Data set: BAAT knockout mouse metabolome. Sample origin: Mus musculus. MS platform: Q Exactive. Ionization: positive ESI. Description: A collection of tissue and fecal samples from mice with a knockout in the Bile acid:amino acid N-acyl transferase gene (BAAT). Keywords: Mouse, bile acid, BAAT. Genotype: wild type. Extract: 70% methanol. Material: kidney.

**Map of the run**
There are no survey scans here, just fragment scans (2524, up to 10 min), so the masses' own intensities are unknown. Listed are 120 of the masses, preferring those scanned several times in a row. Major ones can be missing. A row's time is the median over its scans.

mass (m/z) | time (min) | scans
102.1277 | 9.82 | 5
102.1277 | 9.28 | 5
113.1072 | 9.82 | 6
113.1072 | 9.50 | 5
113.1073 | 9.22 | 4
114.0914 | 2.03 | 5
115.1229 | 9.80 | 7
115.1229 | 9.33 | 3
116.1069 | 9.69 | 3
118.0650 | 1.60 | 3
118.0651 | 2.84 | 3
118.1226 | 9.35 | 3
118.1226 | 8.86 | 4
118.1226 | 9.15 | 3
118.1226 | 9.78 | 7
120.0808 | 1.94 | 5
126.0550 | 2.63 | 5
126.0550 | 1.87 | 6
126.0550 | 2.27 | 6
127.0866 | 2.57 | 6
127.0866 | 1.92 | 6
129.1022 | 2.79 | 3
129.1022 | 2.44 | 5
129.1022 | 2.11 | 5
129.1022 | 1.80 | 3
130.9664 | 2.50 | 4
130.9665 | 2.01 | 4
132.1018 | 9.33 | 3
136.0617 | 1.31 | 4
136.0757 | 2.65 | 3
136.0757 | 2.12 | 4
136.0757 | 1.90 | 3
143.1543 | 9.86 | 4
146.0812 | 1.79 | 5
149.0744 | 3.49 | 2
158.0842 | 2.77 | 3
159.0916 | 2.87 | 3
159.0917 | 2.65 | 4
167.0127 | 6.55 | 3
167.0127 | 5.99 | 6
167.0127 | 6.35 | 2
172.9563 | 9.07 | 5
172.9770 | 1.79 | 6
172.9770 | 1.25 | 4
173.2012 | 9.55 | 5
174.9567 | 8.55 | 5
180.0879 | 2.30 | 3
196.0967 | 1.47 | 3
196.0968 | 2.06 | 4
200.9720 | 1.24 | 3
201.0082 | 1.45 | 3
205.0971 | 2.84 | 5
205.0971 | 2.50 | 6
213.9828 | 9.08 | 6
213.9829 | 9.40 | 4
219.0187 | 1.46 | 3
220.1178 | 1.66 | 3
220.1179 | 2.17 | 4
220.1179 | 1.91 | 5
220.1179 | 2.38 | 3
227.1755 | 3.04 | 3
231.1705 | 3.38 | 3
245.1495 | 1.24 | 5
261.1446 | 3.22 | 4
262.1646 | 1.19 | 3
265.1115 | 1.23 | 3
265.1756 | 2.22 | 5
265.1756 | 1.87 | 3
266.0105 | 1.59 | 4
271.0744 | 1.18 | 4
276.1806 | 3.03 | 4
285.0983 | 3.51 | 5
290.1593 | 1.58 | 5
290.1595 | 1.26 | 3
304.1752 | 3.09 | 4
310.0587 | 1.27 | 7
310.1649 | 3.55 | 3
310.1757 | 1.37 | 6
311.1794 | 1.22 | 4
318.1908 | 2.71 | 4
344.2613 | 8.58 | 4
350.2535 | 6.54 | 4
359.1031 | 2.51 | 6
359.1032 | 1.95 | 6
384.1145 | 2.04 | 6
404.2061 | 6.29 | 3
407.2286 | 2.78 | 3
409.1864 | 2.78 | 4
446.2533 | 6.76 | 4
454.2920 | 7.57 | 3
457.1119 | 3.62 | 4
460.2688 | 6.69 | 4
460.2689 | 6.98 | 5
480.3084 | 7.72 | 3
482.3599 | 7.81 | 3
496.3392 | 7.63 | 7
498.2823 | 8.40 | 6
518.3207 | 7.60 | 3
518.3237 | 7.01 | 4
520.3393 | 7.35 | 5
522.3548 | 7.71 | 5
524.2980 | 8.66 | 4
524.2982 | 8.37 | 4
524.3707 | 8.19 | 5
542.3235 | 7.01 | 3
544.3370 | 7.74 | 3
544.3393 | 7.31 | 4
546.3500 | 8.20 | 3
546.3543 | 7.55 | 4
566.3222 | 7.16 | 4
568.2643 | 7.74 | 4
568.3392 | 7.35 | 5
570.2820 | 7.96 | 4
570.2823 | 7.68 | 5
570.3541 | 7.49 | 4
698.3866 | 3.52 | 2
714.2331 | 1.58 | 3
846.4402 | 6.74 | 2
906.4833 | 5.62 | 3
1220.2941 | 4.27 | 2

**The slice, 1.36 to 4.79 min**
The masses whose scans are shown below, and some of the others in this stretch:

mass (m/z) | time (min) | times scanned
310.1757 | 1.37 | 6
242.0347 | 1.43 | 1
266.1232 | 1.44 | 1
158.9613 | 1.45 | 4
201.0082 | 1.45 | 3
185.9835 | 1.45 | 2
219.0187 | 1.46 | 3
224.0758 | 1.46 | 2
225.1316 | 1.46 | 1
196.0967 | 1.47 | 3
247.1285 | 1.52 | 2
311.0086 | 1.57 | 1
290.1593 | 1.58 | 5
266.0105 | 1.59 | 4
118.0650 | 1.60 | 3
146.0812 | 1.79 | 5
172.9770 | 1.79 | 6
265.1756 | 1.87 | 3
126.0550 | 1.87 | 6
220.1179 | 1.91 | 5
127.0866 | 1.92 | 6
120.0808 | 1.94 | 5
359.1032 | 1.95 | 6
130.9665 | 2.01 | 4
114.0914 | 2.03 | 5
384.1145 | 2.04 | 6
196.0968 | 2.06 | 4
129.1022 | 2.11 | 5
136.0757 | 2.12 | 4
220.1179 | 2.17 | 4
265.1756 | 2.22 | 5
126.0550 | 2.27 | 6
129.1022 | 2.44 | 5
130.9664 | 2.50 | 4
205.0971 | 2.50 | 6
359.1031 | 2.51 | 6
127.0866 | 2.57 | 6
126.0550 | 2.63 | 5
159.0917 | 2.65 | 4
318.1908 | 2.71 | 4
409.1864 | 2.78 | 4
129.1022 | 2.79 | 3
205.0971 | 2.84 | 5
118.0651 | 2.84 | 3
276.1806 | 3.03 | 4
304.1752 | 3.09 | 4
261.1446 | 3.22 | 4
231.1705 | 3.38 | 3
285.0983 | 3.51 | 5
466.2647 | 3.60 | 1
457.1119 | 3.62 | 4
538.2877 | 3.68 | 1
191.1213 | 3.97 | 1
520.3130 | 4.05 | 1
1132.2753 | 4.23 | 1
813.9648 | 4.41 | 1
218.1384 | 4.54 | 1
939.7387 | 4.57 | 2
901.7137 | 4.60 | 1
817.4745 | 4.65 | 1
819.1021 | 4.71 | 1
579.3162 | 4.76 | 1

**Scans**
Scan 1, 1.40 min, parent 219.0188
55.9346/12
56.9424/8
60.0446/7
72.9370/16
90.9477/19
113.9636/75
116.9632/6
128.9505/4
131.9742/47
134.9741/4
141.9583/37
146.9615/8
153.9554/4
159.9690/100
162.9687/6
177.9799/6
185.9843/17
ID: Likely inorganic or metal-containing ion. Estimated probability 0.80.

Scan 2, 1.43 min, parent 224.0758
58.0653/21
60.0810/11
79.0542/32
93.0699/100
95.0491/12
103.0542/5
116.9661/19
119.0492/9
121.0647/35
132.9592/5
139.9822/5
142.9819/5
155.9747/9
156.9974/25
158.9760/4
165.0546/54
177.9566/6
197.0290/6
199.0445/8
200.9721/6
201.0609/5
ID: By mass alone: 121.0647 C8H9O+, 95.0491 C6H7O+, 93.0699 C7H9+, 79.0542 C6H7+, 60.0810 C3H10N+, 58.0653 C3H8N+.

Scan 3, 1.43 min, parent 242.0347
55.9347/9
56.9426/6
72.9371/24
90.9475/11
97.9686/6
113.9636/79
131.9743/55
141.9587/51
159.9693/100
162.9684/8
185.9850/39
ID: Likely inorganic or metal-containing ion. Estimated probability 0.80.

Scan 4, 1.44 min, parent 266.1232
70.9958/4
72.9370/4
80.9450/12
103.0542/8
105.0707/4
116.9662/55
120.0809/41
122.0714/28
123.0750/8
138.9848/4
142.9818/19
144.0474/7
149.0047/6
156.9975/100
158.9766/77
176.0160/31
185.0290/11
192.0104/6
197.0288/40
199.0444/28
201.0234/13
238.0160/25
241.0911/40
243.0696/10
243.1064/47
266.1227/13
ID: Best ion formula, uncertain: C11H16N5O3+. A better scan would help confirm this. Much of the strong signal is not assigned to this ion.

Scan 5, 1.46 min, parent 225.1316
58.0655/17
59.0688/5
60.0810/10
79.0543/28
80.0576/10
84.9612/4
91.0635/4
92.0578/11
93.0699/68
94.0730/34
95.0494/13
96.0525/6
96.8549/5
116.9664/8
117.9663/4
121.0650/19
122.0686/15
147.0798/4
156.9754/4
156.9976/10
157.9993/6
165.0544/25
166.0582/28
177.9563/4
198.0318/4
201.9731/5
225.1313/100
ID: The ion is C12H18NO3+. What was isolated is the M+1 isotope of that ion. Estimated probability 0.98.

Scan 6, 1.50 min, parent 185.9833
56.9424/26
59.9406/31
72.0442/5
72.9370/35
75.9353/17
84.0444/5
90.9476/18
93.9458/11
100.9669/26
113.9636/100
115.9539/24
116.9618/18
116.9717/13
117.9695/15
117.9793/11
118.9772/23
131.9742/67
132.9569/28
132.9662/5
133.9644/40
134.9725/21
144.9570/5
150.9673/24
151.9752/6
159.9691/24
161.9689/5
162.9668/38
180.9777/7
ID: Likely inorganic or metal-containing ion. Estimated probability 0.80.

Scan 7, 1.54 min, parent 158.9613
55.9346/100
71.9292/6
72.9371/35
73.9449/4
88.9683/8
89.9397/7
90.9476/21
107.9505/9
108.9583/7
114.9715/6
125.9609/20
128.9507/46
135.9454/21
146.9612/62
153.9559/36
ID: Likely salt cluster ion. Estimated probability 0.80.

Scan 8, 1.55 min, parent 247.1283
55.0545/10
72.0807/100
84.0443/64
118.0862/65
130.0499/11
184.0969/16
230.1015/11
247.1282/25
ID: Likely gamma-glutamylvaline, CC(C)C(NC(=O)CCC(N)C(=O)O)C(=O)O (C10H18N2O5, [M+H]+). Estimated probability 0.71. Likely class: Carboxylic acids and derivatives.
Possible structures for C10H18N2O5 [M+H]+ (probability): gamma-glutamylvaline, CC(C)C(NC(=O)CCC(N)C(=O)O)C(=O)O, p=0.71; 2-amino-5-[[(1S)-1-carboxybutyl]amino]-5-oxopentanoic acid, CCCC(NC(=O)CCC(N)C(=O)O)C(=O)O, p=0.04; not listed, p=0.25
Annotated peaks: 55.0545 C4H7+; 72.0807 C4H10N+ valine immonium; 84.0443 C4H6NO+; 118.0862 C5H12NO2+ (*NC(C(=O)O)C(C)C); 130.0499 C5H8NO3+ (*C(=O)CCC(N)C(=O)O); 184.0969 C9H14NO3+ loss of CH5NO2; 230.1015 C10H16NO5+ loss of NH3; 247.1282 C10H19N2O5+ (precursor)

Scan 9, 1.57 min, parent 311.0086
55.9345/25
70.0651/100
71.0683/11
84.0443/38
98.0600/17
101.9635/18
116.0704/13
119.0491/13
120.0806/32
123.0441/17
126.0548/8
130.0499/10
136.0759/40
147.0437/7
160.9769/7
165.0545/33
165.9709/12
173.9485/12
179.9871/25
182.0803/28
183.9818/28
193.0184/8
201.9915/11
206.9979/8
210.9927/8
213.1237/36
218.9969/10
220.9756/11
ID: By mass alone: 123.0441 C7H7O2+, 98.0600 C5H8NO+, 84.0443 C4H6NO+, 70.0651 C4H8N+.

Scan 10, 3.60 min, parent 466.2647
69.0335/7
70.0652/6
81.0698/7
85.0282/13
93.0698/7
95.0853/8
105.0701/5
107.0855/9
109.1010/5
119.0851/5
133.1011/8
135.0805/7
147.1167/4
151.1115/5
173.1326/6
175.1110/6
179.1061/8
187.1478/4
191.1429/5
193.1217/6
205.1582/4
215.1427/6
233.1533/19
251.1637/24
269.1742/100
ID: The ion is C21H40NO10+. Estimated probability 0.91. Likely class: Prenol lipids.
Annotated peaks: 69.0335 C4H5O+; 81.0698 C6H9+; 85.0282 C4H5O2+; 93.0698 C7H9+; 95.0853 C7H11+; 105.0701 C8H9+; 107.0855 C8H11+; 109.1010 C8H13+; 119.0851 C9H11+; 133.1011 C10H13+; 135.0805 C9H11O+; 147.1167 C11H15+; 151.1115 C10H15O+; 173.1326 C13H17+; 175.1110 C12H15O+; 179.1061 C11H15O2+; 187.1478 C14H19+; 191.1429 C13H19O+; 193.1217 C12H17O2+; 205.1582 C14H21O+; 215.1427 C15H19O+; 233.1533 C15H21O2+; 251.1637 C15H23O3+; 269.1742 C15H25O4+

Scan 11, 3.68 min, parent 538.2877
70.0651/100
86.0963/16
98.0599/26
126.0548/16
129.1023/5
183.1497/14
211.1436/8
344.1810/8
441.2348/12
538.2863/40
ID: Likely formula C25H39N5O8 ([M+H]+, ion C25H40N5O8+). Estimated probability 0.92. Likely class: Polypeptides.
Possible structures for C25H39N5O8 [M+H]+ (probability): CC(C)CC(NC(=O)C1CCCN1C(=O)C1CCCN1C(=O)C1CCCN1)C(=O)NC(CC(=O)O)C(=O)O (in silico), p=0.09; CCC(C)C(NC(=O)C1CCCN1C(=O)C1CCCN1C(=O)C1CCCN1)C(=O)NC(CC(=O)O)C(=O)O (in silico), p=0.03; not listed, p=0.88
Annotated peaks: 70.0651 C4H8N+; 86.0963 C5H12N+; 98.0599 C5H8NO+; 126.0548 C6H8NO2+; 129.1023 C6H13N2O+; 183.1497 C10H19N2O+; 211.1436 C11H19N2O2+; 344.1810 C15H26N3O6+; 441.2348 C20H33N4O7+ loss of C5H7NO; 538.2863 C25H40N5O8+ (precursor)

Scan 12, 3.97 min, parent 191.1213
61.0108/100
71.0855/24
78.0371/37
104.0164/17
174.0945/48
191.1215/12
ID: Likely formula C8H18N2OS ([M+H]+, ion C8H19N2OS+). Estimated probability 0.79.
Annotated peaks: 61.0108 C2H5S+; 71.0855 C5H11+; 78.0371 C2H8NS+; 104.0164 C3H6NOS+ loss of C5H13N; 174.0945 C8H16NOS+ loss of NH3; 191.1215 C8H19N2OS+ (precursor)

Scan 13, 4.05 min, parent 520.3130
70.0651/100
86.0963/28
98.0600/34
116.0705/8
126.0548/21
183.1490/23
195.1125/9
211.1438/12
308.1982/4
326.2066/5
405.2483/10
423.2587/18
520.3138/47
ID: Likely formula C26H41N5O6 ([M+H]+, ion C26H42N5O6+). Estimated probability 0.99. Likely class: Polypeptides.
Possible structures for C26H41N5O6 [M+H]+ (probability): CC(C)CC(NC(=O)C1CCCN1C(=O)C1CCCN1C(=O)C1CCCN1)C(=O)N1CCCC1C(=O)O (in silico), p=0.11; not listed, p=0.89
Annotated peaks: 70.0651 C4H8N+; 86.0963 C5H12N+; 98.0600 C5H8NO+; 116.0705 C5H10NO2+; 126.0548 C6H8NO2+; 183.1490 C10H19N2O+; 195.1125 C10H15N2O2+; 211.1438 C11H19N2O2+; 326.2066 C16H28N3O4+; 405.2483 C21H33N4O4+; 423.2587 C21H35N4O5+ loss of C5H7NO; 520.3138 C26H42N5O6+ (precursor)

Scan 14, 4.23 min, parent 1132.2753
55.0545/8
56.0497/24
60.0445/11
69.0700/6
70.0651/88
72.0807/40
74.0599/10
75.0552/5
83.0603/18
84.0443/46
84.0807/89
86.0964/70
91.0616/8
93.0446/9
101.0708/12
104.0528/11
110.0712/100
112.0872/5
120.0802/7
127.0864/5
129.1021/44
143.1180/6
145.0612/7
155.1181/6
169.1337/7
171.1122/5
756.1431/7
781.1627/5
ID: By mass alone: 169.1337 C9H17N2O+, 155.1181 C8H15N2O+, 145.0612 C5H9N2O3+, 143.1180 C7H15N2O+, 129.1021 C6H13N2O+, 127.0864 C6H11N2O+, 120.0802 C8H10N+, 110.0712 C5H8N3+, 101.0708 C4H9N2O+, 93.0446 C5H5N2+, 86.0964 C5H12N+, 84.0807 C5H10N+, 84.0443 C4H6NO+, 83.0603 C4H7N2+, 74.0599 C3H8NO+, 72.0807 C4H10N+, 70.0651 C4H8N+, 69.0700 C5H9+, 60.0445 C2H6NO+, 56.0497 C3H6N+, 55.0545 C4H7+.

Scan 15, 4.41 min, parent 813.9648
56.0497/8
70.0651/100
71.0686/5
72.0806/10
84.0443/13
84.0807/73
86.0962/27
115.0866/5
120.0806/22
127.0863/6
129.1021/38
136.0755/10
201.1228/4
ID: By mass alone: 136.0755 C8H10NO+, 129.1021 C6H13N2O+, 127.0863 C6H11N2O+, 120.0806 C8H10N+, 86.0962 C5H12N+, 84.0807 C5H10N+, 84.0443 C4H6NO+, 72.0806 C4H10N+, 70.0651 C4H8N+, 56.0497 C3H6N+.

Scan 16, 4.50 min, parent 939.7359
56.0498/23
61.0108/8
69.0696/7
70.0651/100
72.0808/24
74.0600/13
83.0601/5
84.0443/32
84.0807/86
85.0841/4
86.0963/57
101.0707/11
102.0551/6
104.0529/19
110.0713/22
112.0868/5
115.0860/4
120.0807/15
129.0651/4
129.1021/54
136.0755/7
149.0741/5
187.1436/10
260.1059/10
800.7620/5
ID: By mass alone: 136.0755 C8H10NO+, 129.1021 C6H13N2O+, 120.0807 C8H10N+, 112.0868 C5H10N3+, 110.0713 C5H8N3+, 102.0551 C4H8NO2+, 101.0707 C4H9N2O+, 86.0963 C5H12N+, 84.0807 C5H10N+, 84.0443 C4H6NO+, 83.0601 C4H7N2+, 74.0600 C3H8NO+, 72.0808 C4H10N+, 70.0651 C4H8N+, 69.0696 C5H9+, 56.0498 C3H6N+.

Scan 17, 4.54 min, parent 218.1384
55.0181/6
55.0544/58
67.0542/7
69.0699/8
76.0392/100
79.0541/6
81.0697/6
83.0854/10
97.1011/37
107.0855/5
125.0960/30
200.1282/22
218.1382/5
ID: The ion is C10H20NO4+. Estimated probability 1.00. Likely class: Carboxylic acids and derivatives.
Annotated peaks: 55.0181 C3H3O+; 55.0544 C4H7+; 67.0542 C5H7+; 69.0699 C5H9+; 76.0392 C2H6NO2+; 79.0541 C6H7+; 81.0697 C6H9+; 83.0854 C6H11+; 97.1011 C7H13+; 107.0855 C8H11+; 125.0960 C8H13O+ loss of C2H7NO3; 200.1282 C10H18NO3+ loss of H2O; 218.1382 C10H20NO4+ (precursor)

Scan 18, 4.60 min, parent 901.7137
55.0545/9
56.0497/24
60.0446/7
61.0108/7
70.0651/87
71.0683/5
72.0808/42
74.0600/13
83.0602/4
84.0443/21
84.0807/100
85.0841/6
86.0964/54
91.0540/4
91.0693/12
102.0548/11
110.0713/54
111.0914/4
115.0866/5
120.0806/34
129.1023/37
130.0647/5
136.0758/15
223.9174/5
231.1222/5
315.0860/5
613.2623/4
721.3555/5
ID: By mass alone: 136.0758 C8H10NO+, 129.1023 C6H13N2O+, 120.0806 C8H10N+, 115.0866 C5H11N2O+, 110.0713 C5H8N3+, 102.0548 C4H8NO2+, 86.0964 C5H12N+, 84.0807 C5H10N+, 84.0443 C4H6NO+, 74.0600 C3H8NO+, 72.0808 C4H10N+, 70.0651 C4H8N+, 60.0446 C2H6NO+, 56.0497 C3H6N+, 55.0545 C4H7+.

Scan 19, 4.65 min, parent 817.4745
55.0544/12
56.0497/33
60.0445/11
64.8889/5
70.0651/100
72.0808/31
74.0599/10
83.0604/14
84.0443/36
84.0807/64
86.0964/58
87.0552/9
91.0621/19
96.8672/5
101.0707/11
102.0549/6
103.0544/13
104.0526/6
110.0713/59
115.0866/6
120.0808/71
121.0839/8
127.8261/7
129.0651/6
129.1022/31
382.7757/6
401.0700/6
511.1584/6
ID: By mass alone: 129.1022 C6H13N2O+, 129.0651 C5H9N2O2+, 120.0808 C8H10N+, 115.0866 C5H11N2O+, 110.0713 C5H8N3+, 103.0544 C8H7+, 102.0549 C4H8NO2+, 101.0707 C4H9N2O+, 87.0552 C3H7N2O+, 86.0964 C5H12N+, 84.0807 C5H10N+, 84.0443 C4H6NO+, 83.0604 C4H7N2+, 74.0599 C3H8NO+, 72.0808 C4H10N+, 70.0651 C4H8N+, 60.0445 C2H6NO+, 56.0497 C3H6N+, 55.0544 C4H7+.

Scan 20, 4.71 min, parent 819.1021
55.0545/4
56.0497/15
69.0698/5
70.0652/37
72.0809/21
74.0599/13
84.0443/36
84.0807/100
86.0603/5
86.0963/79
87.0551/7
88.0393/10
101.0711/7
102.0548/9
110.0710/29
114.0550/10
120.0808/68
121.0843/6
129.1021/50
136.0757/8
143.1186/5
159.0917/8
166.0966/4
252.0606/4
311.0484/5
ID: By mass alone: 159.0917 C10H11N2+, 136.0757 C8H10NO+, 129.1021 C6H13N2O+, 120.0808 C8H10N+, 114.0550 C5H8NO2+, 110.0710 C5H8N3+, 102.0548 C4H8NO2+, 101.0711 C4H9N2O+, 88.0393 C3H6NO2+, 87.0551 C3H7N2O+, 86.0963 C5H12N+, 84.0807 C5H10N+, 84.0443 C4H6NO+, 74.0599 C3H8NO+, 72.0809 C4H10N+, 70.0652 C4H8N+, 69.0698 C5H9+, 56.0497 C3H6N+.

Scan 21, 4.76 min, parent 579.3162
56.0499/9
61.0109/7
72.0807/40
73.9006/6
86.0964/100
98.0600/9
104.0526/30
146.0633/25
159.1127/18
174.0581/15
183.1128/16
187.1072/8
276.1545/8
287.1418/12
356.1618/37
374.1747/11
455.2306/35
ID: The ion is C24H47N6O8S+. This ion alone may not settle the call. Estimated probability 0.92.
Annotated peaks: 56.0499 C3H6N+; 61.0109 C2H5S+; 72.0807 C4H10N+; 86.0964 C5H12N+; 98.0600 C5H8NO+; 104.0526 C4H10NS+; 146.0633 C6H12NOS+; 159.1127 C7H15N2O2+; 174.0581 C7H12NO2S+; 183.1128 C9H15N2O2+; 187.1072 C8H15N2O3+; 276.1545 C11H22N3O5+; 374.1747 C16H28N3O5S+; 455.2306 C21H35N4O5S+

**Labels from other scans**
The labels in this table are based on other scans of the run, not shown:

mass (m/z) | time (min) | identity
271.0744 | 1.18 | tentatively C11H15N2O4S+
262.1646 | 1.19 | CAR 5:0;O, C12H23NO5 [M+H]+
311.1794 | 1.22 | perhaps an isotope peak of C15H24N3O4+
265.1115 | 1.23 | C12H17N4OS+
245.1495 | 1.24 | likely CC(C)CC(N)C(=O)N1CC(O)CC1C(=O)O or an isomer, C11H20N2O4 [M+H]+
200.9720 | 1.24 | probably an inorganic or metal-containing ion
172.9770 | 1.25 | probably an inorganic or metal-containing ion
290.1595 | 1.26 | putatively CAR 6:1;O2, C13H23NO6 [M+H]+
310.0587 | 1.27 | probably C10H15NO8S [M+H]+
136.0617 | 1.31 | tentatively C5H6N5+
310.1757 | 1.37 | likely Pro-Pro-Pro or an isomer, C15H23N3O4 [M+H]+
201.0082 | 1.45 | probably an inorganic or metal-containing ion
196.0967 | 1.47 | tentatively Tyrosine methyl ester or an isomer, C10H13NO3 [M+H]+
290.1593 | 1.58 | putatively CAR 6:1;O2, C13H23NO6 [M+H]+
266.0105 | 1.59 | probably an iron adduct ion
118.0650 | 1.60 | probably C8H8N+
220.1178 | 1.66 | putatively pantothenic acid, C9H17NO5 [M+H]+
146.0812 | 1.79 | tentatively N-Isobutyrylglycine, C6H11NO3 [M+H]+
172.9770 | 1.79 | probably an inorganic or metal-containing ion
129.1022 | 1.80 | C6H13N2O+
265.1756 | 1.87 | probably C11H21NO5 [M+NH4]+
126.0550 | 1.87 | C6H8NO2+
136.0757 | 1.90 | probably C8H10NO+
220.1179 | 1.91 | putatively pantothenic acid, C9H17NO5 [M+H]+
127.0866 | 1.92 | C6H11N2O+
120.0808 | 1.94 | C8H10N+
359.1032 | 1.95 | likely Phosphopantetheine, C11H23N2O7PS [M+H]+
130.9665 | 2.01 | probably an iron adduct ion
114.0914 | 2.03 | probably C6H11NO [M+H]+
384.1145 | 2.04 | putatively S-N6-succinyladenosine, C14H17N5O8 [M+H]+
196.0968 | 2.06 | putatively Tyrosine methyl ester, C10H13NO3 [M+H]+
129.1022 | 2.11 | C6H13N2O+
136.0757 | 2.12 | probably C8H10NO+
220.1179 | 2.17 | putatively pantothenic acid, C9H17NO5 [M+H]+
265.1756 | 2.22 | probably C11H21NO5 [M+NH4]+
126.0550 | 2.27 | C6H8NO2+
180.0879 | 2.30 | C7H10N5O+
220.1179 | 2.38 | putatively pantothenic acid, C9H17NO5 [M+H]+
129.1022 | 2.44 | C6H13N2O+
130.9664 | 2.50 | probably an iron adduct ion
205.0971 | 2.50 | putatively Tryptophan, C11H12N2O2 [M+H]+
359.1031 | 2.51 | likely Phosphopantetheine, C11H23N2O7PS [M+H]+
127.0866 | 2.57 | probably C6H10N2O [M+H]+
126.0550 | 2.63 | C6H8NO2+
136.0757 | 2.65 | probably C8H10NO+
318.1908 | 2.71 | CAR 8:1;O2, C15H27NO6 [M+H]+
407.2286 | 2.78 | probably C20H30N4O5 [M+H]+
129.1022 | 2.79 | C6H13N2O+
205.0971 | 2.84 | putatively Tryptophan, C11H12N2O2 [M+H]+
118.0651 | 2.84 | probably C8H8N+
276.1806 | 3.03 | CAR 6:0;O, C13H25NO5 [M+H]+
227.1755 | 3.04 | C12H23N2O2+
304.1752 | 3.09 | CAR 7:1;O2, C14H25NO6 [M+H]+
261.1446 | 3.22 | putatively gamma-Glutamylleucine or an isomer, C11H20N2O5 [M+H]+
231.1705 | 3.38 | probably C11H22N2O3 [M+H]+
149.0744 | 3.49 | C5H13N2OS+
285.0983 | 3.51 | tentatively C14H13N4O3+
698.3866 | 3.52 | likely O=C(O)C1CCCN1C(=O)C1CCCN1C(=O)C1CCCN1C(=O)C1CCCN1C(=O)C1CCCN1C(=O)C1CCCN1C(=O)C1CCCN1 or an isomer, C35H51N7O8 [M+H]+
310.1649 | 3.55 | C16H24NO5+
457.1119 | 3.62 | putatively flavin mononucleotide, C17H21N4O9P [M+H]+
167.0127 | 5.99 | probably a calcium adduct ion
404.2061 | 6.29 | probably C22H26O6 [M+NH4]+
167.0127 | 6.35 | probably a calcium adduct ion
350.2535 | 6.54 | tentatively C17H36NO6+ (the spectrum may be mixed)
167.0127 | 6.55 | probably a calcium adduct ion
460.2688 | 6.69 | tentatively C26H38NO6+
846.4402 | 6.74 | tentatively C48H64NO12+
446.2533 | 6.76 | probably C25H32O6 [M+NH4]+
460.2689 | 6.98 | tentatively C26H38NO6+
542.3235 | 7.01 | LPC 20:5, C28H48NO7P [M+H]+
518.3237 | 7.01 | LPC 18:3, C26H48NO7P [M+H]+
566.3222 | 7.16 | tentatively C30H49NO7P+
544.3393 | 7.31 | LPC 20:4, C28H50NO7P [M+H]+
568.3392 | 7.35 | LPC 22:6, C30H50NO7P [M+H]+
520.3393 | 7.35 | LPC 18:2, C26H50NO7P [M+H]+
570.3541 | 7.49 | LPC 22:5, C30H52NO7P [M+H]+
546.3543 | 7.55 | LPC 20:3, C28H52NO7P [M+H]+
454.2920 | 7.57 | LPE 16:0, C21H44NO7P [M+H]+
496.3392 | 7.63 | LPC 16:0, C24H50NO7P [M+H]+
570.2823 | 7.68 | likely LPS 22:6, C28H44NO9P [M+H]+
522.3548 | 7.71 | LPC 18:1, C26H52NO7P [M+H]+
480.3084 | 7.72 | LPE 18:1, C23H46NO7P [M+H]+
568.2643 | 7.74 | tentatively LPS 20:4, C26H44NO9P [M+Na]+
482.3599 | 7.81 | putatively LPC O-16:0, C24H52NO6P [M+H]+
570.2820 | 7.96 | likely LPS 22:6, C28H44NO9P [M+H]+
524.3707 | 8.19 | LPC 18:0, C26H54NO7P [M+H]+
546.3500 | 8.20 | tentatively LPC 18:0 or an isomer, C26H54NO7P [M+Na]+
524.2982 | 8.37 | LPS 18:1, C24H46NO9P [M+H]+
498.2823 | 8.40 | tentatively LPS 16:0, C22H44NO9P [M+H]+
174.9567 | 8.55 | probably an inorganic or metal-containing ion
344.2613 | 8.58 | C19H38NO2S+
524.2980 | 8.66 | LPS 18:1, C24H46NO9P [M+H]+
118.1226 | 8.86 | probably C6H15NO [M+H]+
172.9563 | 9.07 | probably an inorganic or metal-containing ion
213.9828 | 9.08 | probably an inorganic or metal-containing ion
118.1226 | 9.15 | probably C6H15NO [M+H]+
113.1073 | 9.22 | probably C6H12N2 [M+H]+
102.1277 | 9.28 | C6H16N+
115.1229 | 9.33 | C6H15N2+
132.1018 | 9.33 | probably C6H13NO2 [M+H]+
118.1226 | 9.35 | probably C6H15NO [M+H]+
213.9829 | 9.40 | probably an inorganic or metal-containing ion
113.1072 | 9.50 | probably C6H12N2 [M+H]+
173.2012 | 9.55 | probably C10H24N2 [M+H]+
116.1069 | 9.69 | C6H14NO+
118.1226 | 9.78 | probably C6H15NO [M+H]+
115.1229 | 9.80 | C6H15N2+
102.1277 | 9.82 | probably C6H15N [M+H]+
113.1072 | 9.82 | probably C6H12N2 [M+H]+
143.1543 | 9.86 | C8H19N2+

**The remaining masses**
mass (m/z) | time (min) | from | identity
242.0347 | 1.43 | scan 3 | probably an inorganic or metal-containing ion
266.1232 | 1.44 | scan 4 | tentatively C11H16N5O3+ (the spectrum may be mixed)
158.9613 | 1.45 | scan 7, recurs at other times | probably a salt cluster ion (perhaps background, or a peak's tail)
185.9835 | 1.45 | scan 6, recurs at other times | probably an inorganic or metal-containing ion (perhaps background, or a peak's tail)
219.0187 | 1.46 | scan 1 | probably an inorganic or metal-containing ion
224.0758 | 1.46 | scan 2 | unlabelled
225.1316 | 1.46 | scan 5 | perhaps an isotope peak of C12H18NO3+
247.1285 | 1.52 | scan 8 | likely gamma-glutamylvaline, C10H18N2O5 [M+H]+
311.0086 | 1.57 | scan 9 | unlabelled
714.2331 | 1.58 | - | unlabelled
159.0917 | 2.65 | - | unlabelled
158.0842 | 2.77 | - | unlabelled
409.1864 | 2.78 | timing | probably [2M+H]+ of the molecule that gives 205.0971 (putatively Tryptophan)
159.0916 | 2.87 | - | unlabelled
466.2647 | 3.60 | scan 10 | C21H40NO10+
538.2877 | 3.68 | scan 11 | probably C25H39N5O8 [M+H]+
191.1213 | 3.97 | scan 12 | probably C8H18N2OS [M+H]+
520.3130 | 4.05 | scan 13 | probably C26H41N5O6 [M+H]+
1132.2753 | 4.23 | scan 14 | unlabelled
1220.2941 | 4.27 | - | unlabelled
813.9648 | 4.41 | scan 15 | unlabelled
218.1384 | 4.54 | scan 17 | C10H20NO4+
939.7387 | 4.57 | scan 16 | unlabelled
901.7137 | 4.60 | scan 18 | unlabelled
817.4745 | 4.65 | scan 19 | unlabelled
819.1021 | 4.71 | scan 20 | unlabelled
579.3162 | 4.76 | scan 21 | probably C24H47N6O8S+
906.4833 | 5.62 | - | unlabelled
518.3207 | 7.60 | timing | probably [M+Na]+ of the molecule that gives 496.3392 (LPC 16:0)
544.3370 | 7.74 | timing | probably [M+Na]+ of the molecule that gives 522.3548 (LPC 18:1)

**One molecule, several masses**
- At 2.84 min, 2 masses probably come from one molecule, putatively Tryptophan (C11H12N2O2): 205.0971 [M+H]+ and 409.1864 [2M+H]+.
- At 7.63 min, 2 masses probably come from one molecule, LPC 16:0 (C24H50NO7P): 496.3392 [M+H]+ and 518.3207 [M+Na]+.
- At 7.71 min, 2 masses probably come from one molecule, LPC 18:1 (C26H52NO7P): 522.3548 [M+H]+ and 544.3370 [M+Na]+.